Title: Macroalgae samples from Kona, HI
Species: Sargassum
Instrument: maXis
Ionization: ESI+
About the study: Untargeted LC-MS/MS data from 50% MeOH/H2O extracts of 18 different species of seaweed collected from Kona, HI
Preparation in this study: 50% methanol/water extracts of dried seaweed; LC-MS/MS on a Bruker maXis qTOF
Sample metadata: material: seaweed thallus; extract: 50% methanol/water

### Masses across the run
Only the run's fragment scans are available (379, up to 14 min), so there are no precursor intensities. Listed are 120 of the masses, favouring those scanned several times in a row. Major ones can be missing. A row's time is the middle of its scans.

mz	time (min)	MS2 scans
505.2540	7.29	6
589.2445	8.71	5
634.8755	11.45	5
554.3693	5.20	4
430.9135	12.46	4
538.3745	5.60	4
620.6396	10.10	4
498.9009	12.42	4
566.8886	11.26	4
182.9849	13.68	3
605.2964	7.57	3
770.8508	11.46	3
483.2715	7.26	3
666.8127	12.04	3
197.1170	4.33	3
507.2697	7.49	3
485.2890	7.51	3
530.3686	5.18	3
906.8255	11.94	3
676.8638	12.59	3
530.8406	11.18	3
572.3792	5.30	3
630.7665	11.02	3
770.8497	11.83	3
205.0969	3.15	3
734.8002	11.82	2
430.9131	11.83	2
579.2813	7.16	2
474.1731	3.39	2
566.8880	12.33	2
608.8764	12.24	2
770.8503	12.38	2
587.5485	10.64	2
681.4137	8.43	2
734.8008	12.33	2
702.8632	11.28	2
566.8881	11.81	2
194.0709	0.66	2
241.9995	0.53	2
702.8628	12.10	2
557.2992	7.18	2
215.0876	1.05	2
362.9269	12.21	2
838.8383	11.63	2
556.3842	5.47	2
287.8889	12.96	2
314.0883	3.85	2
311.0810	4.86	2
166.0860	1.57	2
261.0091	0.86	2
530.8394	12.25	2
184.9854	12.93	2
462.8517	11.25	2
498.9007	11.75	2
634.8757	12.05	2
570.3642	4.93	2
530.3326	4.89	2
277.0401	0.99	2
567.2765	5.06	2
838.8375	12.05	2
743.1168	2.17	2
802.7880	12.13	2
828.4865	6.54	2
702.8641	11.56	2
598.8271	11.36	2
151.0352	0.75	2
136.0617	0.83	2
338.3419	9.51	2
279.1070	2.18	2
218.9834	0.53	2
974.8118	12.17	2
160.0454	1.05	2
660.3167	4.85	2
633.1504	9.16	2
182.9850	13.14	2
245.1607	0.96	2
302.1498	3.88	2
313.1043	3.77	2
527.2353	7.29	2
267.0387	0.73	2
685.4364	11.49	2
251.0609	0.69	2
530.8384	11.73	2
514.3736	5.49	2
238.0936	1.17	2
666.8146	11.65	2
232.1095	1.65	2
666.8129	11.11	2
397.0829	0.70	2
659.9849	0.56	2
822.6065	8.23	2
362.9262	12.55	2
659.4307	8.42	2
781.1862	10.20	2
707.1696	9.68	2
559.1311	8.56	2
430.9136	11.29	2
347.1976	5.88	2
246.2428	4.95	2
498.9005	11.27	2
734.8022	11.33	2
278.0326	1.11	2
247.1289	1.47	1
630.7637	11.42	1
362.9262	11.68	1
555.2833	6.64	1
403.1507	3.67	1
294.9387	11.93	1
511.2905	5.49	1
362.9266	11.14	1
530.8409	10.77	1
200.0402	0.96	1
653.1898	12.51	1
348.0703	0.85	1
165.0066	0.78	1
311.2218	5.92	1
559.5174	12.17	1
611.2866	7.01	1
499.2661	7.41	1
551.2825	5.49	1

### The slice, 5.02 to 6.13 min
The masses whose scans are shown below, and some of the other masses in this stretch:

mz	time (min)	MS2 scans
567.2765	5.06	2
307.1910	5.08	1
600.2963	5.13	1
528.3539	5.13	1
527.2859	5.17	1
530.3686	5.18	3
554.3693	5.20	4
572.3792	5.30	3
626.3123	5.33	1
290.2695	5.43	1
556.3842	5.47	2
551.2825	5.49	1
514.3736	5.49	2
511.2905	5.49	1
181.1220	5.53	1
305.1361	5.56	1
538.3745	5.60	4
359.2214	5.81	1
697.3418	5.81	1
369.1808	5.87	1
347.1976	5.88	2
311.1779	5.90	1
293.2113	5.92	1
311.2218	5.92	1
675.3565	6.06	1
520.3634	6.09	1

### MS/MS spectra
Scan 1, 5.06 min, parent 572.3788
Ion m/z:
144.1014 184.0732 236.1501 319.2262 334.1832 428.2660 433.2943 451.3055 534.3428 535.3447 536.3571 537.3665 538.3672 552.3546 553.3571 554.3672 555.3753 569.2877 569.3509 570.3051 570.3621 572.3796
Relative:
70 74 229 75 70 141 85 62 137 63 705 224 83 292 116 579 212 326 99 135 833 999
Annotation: Formula only (level 4): C30H53NO9, [M+H]+.
Peak assignments: m/z 144.1014 C7H14NO2+ | m/z 236.1501 C10H22NO5+ | m/z 319.2262 C20H31O3+ | m/z 451.3055 C26H43O6+ | m/z 536.3571 C30H50NO7+ | m/z 537.3665 C30H51NO7+• | m/z 554.3672 C30H52NO8+ | m/z 555.3753 C30H53NO8+• | m/z 572.3796 C30H54NO9+ (precursor)

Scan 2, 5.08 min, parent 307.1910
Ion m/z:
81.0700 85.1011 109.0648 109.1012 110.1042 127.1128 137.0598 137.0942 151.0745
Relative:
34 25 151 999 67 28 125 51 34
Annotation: The ion is C18H27O4+.
Peak assignments: m/z 109.0648 C7H9O+ | m/z 109.1012 C8H13+ | m/z 137.0598 C8H9O2+

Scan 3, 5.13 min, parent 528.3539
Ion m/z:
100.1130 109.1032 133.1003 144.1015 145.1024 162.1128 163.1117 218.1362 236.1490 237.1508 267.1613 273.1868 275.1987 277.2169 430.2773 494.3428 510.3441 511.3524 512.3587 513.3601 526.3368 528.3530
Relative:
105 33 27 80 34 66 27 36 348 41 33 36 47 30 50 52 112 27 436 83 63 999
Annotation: Precursor loses H2O to 510.3441. Small ions: 163.1117 C11H15O+, 162.1128 C7H16NO3+.

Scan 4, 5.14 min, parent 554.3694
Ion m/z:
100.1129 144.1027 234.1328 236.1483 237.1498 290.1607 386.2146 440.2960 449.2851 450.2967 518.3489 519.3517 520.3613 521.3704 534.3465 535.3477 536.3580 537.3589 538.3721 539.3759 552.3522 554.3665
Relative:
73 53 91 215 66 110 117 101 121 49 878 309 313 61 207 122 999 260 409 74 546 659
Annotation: Ion formula probably C30H52NO8+.

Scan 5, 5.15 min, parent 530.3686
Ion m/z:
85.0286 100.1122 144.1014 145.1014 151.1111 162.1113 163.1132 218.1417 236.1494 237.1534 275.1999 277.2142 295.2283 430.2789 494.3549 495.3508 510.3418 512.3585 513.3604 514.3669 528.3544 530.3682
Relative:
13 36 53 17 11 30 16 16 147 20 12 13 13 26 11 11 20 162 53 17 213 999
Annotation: Precursor loses H2O to 512.3585. Small ions: 145.1014 C11H13+, 100.1122 C6H14N+, 85.0286 C4H5O2+.

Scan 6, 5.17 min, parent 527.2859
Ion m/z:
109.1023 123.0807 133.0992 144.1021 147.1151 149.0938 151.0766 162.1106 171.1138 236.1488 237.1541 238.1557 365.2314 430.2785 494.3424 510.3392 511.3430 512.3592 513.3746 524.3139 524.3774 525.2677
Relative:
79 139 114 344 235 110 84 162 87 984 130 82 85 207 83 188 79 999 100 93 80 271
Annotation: Small ions: 144.1021 C7H14NO2+, 123.0807 C8H11O+.

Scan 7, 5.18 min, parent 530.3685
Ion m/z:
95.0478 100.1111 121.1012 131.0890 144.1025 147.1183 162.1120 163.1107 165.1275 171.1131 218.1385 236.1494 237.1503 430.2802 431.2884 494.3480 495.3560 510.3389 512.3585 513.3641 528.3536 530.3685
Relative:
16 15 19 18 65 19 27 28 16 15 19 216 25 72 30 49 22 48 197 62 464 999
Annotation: Level 4: C28H51NO8 | [M+H]+.
Peak assignments: m/z 121.1012 C9H13+ | m/z 144.1025 C7H14NO2+ | m/z 162.1120 C7H16NO3+ | m/z 163.1107 C11H15O+ | m/z 218.1385 C10H20NO4+ | m/z 236.1494 C10H22NO5+ | m/z 430.2802 C22H40NO7+ | m/z 494.3480 C28H48NO6+ | m/z 512.3585 C28H50NO7+ | m/z 530.3685 C28H52NO8+ (precursor)

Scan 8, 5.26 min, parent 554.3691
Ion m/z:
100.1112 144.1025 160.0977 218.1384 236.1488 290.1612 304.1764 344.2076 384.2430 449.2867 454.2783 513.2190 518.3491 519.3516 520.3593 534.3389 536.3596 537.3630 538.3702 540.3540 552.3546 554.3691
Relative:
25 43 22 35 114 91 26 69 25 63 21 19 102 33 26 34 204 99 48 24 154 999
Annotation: Ion formula probably C30H52NO8+.
Peak assignments: m/z 100.1112 C6H14N+ | m/z 144.1025 C7H14NO2+ | m/z 218.1384 C10H20NO4+ | m/z 236.1488 C10H22NO5+ | m/z 304.1764 C14H26NO6+ | m/z 344.2076 C17H30NO6+ | m/z 454.2783 C24H40NO7+ | m/z 518.3491 C30H48NO6+ | m/z 536.3596 C30H50NO7+ | m/z 540.3540 C29H50NO8+ | m/z 554.3691 C30H52NO8+ (precursor)

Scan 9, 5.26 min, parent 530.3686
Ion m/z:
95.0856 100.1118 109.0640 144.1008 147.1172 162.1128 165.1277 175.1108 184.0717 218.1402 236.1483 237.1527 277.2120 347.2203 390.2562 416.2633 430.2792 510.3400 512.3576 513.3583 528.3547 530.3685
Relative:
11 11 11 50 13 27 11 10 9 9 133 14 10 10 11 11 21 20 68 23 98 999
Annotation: Formula only (level 4): C28H51NO8, [M+H]+.
Peak assignments: m/z 95.0856 C7H11+ | m/z 100.1118 C6H14N+ | m/z 109.0640 C7H9O+ | m/z 144.1008 C7H14NO2+ | m/z 147.1172 C11H15+ | m/z 162.1128 C7H16NO3+ | m/z 165.1277 C11H17O+ | m/z 175.1108 C12H15O+ | m/z 236.1483 C10H22NO5+ | m/z 416.2633 C21H38NO7+ | m/z 430.2792 C22H40NO7+ | m/z 512.3576 C28H50NO7+ | m/z 530.3685 C28H52NO8+ (precursor)

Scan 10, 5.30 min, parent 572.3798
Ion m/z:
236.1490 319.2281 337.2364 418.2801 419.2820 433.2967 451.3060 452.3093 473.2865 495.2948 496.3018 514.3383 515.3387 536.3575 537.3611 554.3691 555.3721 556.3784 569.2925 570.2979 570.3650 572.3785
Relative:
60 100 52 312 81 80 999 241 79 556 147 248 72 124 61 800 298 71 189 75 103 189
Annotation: Precursor loses H2O to 554.3691, 2 H2O to 536.3575.

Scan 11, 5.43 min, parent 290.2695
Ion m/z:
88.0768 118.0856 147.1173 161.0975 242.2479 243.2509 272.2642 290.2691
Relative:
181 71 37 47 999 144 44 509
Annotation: Ion formula probably C16H36NO3+.
Possible structures for C16H36NO3 [M]+ (probability): dodecyl-hydroxy-bis(2-hydroxyethyl)azanium, CCCCCCCCCCCC[N+](O)(CCO)CCO (0.43) | something else (0.57)
Peak assignments: m/z 118.0856 C5H12NO2+ | m/z 242.2479 C15H32NO+ | m/z 290.2691 C16H36NO3+ (precursor)

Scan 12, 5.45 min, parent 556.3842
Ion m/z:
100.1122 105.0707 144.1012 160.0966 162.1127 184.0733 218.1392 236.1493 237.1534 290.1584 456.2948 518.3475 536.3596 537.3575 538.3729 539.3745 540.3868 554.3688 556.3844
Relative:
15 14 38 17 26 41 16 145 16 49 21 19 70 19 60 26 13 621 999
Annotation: Best formula C30H53NO8 as [M+H]+; not identified further.
Peak assignments: m/z 144.1012 C7H14NO2+ | m/z 162.1127 C7H16NO3+ | m/z 236.1493 C10H22NO5+ | m/z 290.1584 C13H24NO6+ | m/z 538.3729 C30H52NO7+ | m/z 556.3844 C30H54NO8+ (precursor)

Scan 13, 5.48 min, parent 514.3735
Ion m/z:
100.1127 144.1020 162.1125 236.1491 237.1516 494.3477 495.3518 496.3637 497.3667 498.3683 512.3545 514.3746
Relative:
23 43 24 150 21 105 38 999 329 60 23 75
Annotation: Ion formula probably C28H52NO7+.
Peak assignments: m/z 144.1020 C7H14NO2+ | m/z 236.1491 C10H22NO5+ | m/z 496.3637 C28H50NO6+ | m/z 514.3746 C28H52NO7+ (precursor)

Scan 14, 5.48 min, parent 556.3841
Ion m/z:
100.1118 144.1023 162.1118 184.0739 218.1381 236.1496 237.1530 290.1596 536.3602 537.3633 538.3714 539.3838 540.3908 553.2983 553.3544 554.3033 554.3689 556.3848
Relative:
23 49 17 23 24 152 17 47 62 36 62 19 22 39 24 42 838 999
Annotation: Level 4: C30H53NO8 | [M+H]+.
Peak assignments: m/z 144.1023 C7H14NO2+ | m/z 236.1496 C10H22NO5+ | m/z 290.1596 C13H24NO6+ | m/z 538.3714 C30H52NO7+ | m/z 556.3848 C30H54NO8+ (precursor)

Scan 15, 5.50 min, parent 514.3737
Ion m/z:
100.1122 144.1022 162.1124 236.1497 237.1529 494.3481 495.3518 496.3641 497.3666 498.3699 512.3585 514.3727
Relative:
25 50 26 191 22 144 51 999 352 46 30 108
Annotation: Ion formula probably C28H52NO7+.
Peak assignments: m/z 144.1022 C7H14NO2+ | m/z 236.1497 C10H22NO5+ | m/z 496.3641 C28H50NO6+ | m/z 514.3727 C28H52NO7+ (precursor)

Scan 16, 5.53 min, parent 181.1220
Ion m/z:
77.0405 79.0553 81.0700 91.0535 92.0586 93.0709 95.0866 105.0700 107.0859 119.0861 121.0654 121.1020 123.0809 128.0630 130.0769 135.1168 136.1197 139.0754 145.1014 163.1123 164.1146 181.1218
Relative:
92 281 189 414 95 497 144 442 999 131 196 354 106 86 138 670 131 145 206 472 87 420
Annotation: [M+H]+ of C11H16O2, probably Dihydroactinidiolide, CC1(C)CCCC2(C)OC(=O)C=C12.
Possible structures for C11H16O2 [M+H]+ (probability): Dihydroactinidiolide, CC1(C)CCCC2(C)OC(=O)C=C12 (0.80) | something else (0.20)
Peak assignments: m/z 81.0700 C6H9+ | m/z 91.0535 C7H7+ | m/z 105.0700 C8H9+ | m/z 107.0859 C8H11+ | m/z 119.0861 C9H11+ | m/z 121.0654 C8H9O+ | m/z 121.1020 C9H13+ | m/z 123.0809 C8H11O+ | m/z 130.0769 C10H10+• | m/z 135.1168 C10H15+ | m/z 139.0754 C8H11O2+ | m/z 145.1014 C11H13+ | m/z 163.1123 C11H15O+ | m/z 181.1218 C11H17O2+ (precursor)

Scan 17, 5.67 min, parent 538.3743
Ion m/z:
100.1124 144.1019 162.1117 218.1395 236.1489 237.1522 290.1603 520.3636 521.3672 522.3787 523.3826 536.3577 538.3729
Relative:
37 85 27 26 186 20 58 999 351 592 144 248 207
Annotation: Precursor loses H2O to 520.3636. Small ions: 144.1019 C7H14NO2+.

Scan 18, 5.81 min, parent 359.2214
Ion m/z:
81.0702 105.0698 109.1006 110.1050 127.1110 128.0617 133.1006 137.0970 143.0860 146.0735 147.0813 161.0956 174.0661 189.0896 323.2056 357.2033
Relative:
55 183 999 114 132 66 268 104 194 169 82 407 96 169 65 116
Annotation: Likely formula C22H30O4 ([M+H]+, ion C22H31O4+).
Peak assignments: m/z 81.0702 C6H9+ | m/z 105.0698 C8H9+ | m/z 109.1006 C8H13+ | m/z 127.1110 C8H15O+ | m/z 133.1006 C10H13+ | m/z 143.0860 C11H11+ | m/z 146.0735 C10H10O+• | m/z 147.0813 C10H11O+ | m/z 161.0956 C11H13O+

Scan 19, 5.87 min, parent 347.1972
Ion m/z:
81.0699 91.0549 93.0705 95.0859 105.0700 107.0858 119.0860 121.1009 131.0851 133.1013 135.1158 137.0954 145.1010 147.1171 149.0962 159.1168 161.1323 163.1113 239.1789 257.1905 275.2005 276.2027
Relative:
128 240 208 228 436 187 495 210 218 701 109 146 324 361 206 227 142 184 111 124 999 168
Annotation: Tentative formulas, best first: C19H27N2O4+, score 0.38. Small ions: 161.1323 C12H17+, 159.1168 C12H15+, 149.0962 C10H13O+, 147.1171 C11H15+, 145.1010 C11H13+, 133.1013 C10H13+, 131.0851 C10H11+, 121.1009 C9H13+, 119.0860 C9H11+, 107.0858 C8H11+, 105.0700 C8H9+, 95.0859 C7H11+, 93.0705 C7H9+, 81.0699 C6H9+.

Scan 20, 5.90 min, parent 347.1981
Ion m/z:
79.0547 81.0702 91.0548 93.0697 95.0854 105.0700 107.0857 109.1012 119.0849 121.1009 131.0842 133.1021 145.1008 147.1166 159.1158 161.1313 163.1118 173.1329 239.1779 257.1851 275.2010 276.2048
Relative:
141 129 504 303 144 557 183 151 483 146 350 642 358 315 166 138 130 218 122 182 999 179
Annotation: Small ions: 173.1329 C13H17+, 163.1118 C11H15O+, 147.1166 C11H15+, 145.1008 C11H13+, 121.1009 C9H13+, 119.0849 C9H11+, 109.1012 C8H13+, 107.0857 C8H11+, 105.0700 C8H9+, 95.0854 C7H11+, 93.0697 C7H9+, 91.0548 C7H7+, 81.0702 C6H9+, 79.0547 C6H7+. Commonly read as 91.0548 (benzyl or tropylium), though other structures fit.

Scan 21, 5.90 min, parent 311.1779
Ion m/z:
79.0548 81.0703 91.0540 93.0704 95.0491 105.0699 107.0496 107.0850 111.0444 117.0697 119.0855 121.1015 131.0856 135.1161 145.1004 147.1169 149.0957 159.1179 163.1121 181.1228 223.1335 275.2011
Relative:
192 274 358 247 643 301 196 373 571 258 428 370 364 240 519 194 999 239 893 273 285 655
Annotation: Precursor loses HCl to 275.2011. Small ions: 163.1121 C11H15O+, 147.1169 C11H15+, 145.1004 C11H13+, 135.1161 C10H15+, 131.0856 C10H11+, 121.1015 C9H13+, 119.0855 C9H11+, 117.0697 C9H9+, 111.0444 C6H7O2+, 107.0850 C8H11+, 107.0496 C7H7O+, 105.0699 C8H9+, 95.0491 C6H7O+, 93.0704 C7H9+, 91.0540 C7H7+, 81.0703 C6H9+, 79.0548 C6H7+. Commonly read as 91.0540 (benzyl or tropylium), though other structures fit.

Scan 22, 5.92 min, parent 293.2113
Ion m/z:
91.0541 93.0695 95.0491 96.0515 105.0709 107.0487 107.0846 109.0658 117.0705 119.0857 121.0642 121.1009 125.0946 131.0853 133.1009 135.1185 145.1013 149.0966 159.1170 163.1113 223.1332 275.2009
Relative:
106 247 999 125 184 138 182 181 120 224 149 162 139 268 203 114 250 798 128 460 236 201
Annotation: The ion is C18H29O3+.
Peak assignments: m/z 91.0541 C7H7+ | m/z 93.0695 C7H9+ | m/z 95.0491 C6H7O+ | m/z 107.0487 C7H7O+ | m/z 107.0846 C8H11+ | m/z 117.0705 C9H9+ | m/z 119.0857 C9H11+ | m/z 121.0642 C8H9O+ | m/z 121.1009 C9H13+ | m/z 131.0853 C10H11+ | m/z 133.1009 C10H13+ | m/z 145.1013 C11H13+ | m/z 149.0966 C10H13O+ | m/z 159.1170 C12H15+ | m/z 163.1113 C11H15O+ | m/z 223.1332 C13H19O3+ | m/z 275.2009 C18H27O2+

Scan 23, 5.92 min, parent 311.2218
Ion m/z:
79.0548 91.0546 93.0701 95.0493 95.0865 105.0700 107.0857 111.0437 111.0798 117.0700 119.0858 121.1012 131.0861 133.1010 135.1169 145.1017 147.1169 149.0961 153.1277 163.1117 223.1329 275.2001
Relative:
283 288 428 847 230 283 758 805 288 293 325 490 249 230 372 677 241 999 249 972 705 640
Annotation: The ion is C18H31O4+.
Peak assignments: m/z 79.0548 C6H7+ | m/z 91.0546 C7H7+ | m/z 93.0701 C7H9+ | m/z 95.0493 C6H7O+ | m/z 105.0700 C8H9+ | m/z 107.0857 C8H11+ | m/z 111.0437 C6H7O2+ | m/z 111.0798 C7H11O+ | m/z 117.0700 C9H9+ | m/z 119.0858 C9H11+ | m/z 121.1012 C9H13+ | m/z 131.0861 C10H11+ | m/z 133.1010 C10H13+ | m/z 135.1169 C10H15+ | m/z 145.1017 C11H13+ | m/z 147.1169 C11H15+ | m/z 149.0961 C10H13O+ | m/z 153.1277 C10H17O+ | m/z 163.1117 C11H15O+ | m/z 223.1329 C13H19O3+ | m/z 275.2001 C18H27O2+

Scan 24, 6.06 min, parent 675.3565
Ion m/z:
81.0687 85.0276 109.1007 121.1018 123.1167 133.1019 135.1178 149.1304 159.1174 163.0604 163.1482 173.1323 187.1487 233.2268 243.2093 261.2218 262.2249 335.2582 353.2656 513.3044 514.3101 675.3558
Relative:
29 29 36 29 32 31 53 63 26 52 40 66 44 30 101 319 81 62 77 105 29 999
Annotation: Precursor loses C6H10O5 to 513.3044. Small ions: 173.1323 C13H17+, 163.1482 C12H19+, 159.1174 C12H15+, 123.1167 C9H15+, 109.1007 C8H13+, 85.0276 C4H5O2+.

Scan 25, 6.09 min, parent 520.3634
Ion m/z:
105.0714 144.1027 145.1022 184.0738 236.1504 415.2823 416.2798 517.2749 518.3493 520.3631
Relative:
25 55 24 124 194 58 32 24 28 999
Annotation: Level 3: LDGTS 20:5 | C30H49NO6 | [M+H]+.
Peak assignments: m/z 144.1027 C7H14NO2+ | m/z 415.2823 C26H39O4+ | m/z 416.2798 C25H38NO4+ | m/z 520.3631 C30H50NO6+ (precursor)

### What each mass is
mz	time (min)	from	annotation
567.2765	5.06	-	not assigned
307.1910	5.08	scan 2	C18H27O4+
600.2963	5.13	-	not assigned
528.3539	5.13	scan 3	not assigned
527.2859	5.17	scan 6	not assigned
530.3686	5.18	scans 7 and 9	probably C28H51NO8 [M+H]+
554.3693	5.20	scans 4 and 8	tentatively C30H52NO8+
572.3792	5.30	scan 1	probably C30H53NO9 [M+H]+
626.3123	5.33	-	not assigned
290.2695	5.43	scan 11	tentatively C16H36NO3+
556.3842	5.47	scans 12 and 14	probably C30H53NO8 [M+H]+
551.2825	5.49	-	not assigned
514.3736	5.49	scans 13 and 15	tentatively C28H52NO7+
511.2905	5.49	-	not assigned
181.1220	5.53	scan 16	likely Dihydroactinidiolide, C11H16O2 [M+H]+
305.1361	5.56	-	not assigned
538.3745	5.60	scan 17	not assigned
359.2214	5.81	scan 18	probably C22H30O4 [M+H]+
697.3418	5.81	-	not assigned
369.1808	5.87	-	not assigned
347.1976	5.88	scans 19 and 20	not assigned
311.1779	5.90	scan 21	not assigned
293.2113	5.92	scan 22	C18H29O3+
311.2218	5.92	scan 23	C18H31O4+
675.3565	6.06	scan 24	not assigned
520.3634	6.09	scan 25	LDGTS 20:5, C30H49NO6 [M+H]+